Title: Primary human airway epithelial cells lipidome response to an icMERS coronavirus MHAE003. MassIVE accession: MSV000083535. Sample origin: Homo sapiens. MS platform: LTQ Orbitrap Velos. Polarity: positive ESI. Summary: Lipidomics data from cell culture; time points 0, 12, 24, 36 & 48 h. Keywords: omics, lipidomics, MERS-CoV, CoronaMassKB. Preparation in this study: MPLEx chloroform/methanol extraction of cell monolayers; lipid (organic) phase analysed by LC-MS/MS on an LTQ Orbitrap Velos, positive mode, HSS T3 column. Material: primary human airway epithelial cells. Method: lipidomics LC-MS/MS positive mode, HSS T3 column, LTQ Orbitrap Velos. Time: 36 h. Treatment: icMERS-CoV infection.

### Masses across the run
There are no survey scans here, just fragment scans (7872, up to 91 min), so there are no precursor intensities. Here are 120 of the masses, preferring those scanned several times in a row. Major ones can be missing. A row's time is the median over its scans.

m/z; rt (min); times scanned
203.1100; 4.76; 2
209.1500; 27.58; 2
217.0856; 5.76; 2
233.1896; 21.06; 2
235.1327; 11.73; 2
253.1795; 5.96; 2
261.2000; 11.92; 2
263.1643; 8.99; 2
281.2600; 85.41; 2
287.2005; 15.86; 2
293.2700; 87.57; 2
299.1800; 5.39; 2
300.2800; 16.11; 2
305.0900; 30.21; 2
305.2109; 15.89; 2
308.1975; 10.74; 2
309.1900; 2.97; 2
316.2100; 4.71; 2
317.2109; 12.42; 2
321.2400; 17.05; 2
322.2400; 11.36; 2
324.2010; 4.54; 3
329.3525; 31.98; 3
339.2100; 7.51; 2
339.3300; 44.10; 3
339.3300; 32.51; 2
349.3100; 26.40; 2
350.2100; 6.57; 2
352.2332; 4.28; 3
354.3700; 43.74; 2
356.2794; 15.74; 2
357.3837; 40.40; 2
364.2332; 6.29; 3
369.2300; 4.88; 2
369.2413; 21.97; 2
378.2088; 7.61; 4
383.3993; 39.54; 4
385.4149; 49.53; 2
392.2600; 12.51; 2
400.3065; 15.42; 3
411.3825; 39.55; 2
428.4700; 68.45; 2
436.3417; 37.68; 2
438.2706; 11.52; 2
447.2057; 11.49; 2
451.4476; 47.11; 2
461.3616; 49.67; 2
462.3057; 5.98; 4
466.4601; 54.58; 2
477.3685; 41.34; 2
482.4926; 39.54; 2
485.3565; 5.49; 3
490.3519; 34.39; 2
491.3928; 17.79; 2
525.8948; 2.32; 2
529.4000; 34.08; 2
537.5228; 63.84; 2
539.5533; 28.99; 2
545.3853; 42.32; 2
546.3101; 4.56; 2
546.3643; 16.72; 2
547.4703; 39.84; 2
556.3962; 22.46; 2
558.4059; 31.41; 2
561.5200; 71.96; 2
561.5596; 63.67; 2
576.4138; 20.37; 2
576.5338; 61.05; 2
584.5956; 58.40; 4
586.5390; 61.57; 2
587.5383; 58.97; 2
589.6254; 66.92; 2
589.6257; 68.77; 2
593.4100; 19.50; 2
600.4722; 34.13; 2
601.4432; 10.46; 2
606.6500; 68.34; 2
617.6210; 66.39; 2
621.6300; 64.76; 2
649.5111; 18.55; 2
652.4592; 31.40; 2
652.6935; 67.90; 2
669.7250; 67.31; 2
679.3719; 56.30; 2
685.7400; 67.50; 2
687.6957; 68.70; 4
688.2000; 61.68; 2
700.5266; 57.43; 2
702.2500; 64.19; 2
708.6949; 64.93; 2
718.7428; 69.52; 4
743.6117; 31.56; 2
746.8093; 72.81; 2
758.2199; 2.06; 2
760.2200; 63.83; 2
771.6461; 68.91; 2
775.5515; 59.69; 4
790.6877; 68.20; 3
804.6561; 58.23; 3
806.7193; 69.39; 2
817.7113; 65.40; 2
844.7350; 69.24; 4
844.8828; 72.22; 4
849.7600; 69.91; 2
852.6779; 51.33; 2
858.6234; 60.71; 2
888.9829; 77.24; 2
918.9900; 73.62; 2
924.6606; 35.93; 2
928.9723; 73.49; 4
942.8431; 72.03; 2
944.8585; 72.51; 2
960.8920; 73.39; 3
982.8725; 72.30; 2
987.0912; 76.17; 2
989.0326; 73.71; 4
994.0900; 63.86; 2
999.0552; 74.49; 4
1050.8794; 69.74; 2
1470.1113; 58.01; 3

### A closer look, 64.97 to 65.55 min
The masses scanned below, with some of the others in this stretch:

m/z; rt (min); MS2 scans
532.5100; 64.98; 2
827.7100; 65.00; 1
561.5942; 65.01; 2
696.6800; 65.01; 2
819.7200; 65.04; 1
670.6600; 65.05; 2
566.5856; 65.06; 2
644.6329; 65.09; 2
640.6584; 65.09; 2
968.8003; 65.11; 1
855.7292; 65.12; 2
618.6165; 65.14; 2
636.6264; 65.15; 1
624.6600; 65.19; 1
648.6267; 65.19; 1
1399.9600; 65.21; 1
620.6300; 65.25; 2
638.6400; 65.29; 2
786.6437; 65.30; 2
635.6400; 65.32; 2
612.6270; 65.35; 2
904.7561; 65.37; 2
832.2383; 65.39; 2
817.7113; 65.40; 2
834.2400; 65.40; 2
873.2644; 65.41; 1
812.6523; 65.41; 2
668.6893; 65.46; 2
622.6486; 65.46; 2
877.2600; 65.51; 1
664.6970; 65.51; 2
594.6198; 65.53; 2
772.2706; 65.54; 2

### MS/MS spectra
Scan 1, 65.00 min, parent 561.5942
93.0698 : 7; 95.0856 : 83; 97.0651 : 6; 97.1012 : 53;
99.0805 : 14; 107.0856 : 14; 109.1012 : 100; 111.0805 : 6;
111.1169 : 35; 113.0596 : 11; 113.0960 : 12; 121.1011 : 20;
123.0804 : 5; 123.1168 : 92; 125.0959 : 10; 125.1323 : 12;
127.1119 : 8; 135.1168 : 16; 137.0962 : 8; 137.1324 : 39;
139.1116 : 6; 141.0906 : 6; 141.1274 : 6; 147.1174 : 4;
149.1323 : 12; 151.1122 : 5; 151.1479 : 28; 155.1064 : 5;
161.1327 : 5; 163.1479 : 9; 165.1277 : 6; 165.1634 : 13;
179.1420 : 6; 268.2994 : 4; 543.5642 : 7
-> Formula candidates: C39H77O+, score 0.40. Low-mass fragments fit 165.1634 C12H21+, 165.1277 C11H17O+, 163.1479 C12H19+, 161.1327 C12H17+, 151.1479 C11H19+, 149.1323 C11H17+, 137.1324 C10H17+, 135.1168 C10H15+, 125.1323 C9H17+, 123.1168 C9H15+, 121.1011 C9H13+, 111.1169 C8H15+, 109.1012 C8H13+, 107.0856 C8H11+, 97.1012 C7H13+, 97.0651 C6H9O+, 95.0856 C7H11+, 93.0698 C7H9+.

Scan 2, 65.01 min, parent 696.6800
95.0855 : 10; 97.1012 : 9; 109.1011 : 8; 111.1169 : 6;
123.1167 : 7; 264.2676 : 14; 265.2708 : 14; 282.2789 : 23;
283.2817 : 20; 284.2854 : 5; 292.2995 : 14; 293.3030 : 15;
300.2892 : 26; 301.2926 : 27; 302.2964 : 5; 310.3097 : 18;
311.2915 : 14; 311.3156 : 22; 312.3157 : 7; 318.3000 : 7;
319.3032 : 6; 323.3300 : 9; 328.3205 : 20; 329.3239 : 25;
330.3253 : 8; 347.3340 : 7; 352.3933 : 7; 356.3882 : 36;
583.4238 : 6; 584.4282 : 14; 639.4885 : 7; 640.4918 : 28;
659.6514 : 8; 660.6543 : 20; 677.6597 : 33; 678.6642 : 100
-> Best ion formula, uncertain: C44H90NO4+. This scan alone may not settle the call.

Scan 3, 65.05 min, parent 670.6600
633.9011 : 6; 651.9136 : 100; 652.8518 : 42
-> Best ion formula, uncertain: C42H86NO4+. What was isolated is the M+2 isotope of that ion.

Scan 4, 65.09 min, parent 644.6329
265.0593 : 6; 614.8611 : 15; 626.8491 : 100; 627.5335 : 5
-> The ion is C43H82NO2+. This scan alone may not settle the call. Much of the strong signal is not assigned to this ion.

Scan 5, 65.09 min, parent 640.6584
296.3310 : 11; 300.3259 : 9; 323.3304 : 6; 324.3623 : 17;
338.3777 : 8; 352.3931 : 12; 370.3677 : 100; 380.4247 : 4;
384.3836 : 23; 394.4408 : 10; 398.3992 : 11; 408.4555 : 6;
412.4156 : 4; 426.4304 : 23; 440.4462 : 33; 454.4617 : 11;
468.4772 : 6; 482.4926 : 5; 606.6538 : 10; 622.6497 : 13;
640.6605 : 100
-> Best ion formula, uncertain: C41H86NO3+. Estimated probability 0.81.
Peak assignments: 640.6605: C41H86NO3+ precursor; 622.6497: C41H84NO2+; 482.4926: C31H64NO2+; 468.4772: C30H62NO2+; 454.4617: C29H60NO2+; 440.4462: C28H58NO2+; 426.4304: C27H56NO2+; 412.4156: C26H54NO2+; 408.4555: C28H58N+; 398.3992: C25H52NO2+; 394.4408: C27H56N+; 384.3836: C24H50NO2+; 380.4247: C26H54N+; 370.3677: C23H48NO2+; 352.3931: C24H50N+; 338.3777: C23H48N+; 324.3623: C22H46N+; 323.3304: C22H43O+; 300.3259: C19H42NO+; 296.3310: C20H42N+

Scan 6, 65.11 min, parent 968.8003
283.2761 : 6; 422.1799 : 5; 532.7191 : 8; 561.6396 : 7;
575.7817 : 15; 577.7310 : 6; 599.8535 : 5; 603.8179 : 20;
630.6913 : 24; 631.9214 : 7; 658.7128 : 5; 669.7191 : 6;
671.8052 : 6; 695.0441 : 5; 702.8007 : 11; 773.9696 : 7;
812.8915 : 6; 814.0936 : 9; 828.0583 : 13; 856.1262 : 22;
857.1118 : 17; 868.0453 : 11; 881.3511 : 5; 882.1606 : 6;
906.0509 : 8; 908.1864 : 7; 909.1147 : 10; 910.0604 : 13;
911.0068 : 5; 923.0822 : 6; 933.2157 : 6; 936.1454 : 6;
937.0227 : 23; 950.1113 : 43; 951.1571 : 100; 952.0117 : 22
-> Best ion formula, uncertain: C57H111NO8P+. This scan alone may not settle the call. Much of the strong signal is not assigned to this ion.

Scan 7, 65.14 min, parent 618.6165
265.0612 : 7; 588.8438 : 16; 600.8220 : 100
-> The ion is C41H80NO2+. This scan alone may not settle the call. Much of the strong signal is not assigned to this ion.

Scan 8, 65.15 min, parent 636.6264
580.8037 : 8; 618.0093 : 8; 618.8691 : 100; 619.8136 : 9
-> Best ion formula, uncertain: C41H82NO3+.

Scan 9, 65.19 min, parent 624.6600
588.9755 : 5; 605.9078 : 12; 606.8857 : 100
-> Likely inorganic or metal-containing ion. This scan alone may not settle the call. Estimated probability 0.78.

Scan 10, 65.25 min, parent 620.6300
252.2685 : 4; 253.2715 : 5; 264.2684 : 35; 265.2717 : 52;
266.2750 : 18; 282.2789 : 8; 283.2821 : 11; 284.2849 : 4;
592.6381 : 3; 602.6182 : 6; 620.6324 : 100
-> Likely inorganic or metal-containing ion. This scan alone may not settle the call. Estimated probability 0.78.

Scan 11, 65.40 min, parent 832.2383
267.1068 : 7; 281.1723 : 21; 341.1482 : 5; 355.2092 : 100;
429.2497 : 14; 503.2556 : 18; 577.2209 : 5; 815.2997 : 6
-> Likely siloxane background ion. This scan alone may not settle the call. Estimated probability 0.93.

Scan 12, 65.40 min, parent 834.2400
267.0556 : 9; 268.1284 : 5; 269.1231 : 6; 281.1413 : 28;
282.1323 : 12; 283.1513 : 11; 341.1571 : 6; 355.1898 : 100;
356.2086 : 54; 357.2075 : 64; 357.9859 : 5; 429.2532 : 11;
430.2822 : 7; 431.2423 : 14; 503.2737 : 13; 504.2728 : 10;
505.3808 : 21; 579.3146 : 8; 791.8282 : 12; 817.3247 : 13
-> Likely siloxane background ion. This scan alone may not settle the call. Estimated probability 0.93.

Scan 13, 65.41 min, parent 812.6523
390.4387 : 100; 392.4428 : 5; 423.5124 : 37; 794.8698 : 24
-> The ion is C47H91NO7P+. This scan alone may not settle the call. Much of the strong signal is not assigned to this ion.

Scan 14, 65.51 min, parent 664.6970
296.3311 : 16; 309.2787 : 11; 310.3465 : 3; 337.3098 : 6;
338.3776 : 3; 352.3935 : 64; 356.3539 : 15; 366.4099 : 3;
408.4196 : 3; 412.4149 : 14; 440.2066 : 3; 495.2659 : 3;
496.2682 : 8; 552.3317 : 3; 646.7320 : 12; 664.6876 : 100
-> Formula candidates: C44H90NO2+, score 0.36.

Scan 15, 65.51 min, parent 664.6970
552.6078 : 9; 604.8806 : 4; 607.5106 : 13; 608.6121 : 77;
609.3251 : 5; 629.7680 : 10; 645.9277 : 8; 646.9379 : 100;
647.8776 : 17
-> Likely inorganic or metal-containing ion. This scan alone may not settle the call. Estimated probability 0.50.

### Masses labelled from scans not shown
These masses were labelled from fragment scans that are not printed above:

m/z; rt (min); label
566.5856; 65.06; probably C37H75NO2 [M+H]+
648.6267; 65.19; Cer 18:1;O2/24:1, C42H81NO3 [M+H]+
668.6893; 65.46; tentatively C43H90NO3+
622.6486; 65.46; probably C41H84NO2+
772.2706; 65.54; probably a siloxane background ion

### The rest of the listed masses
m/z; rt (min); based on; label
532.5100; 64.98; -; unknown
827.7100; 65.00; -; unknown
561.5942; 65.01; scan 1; unknown
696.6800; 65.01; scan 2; tentatively C44H90NO4+
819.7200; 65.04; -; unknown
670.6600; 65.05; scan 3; perhaps an isotope peak of C42H86NO4+
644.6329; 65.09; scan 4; probably C43H82NO2+ (the spectrum may be mixed)
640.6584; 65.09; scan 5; tentatively C41H86NO3+
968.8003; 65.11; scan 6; tentatively C57H111NO8P+ (the spectrum may be mixed)
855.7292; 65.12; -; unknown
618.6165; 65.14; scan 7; probably C41H80NO2+ (the spectrum may be mixed)
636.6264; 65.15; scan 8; tentatively C41H82NO3+
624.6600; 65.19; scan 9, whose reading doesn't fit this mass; unknown
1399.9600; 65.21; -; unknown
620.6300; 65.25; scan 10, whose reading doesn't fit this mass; unknown
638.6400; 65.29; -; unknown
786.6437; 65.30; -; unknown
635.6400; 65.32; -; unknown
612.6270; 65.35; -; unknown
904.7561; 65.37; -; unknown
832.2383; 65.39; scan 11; probably a siloxane background ion
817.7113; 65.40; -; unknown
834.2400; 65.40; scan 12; probably a siloxane background ion
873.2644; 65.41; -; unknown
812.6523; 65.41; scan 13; probably C47H91NO7P+ (the spectrum may be mixed)
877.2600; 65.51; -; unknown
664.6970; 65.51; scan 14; unknown
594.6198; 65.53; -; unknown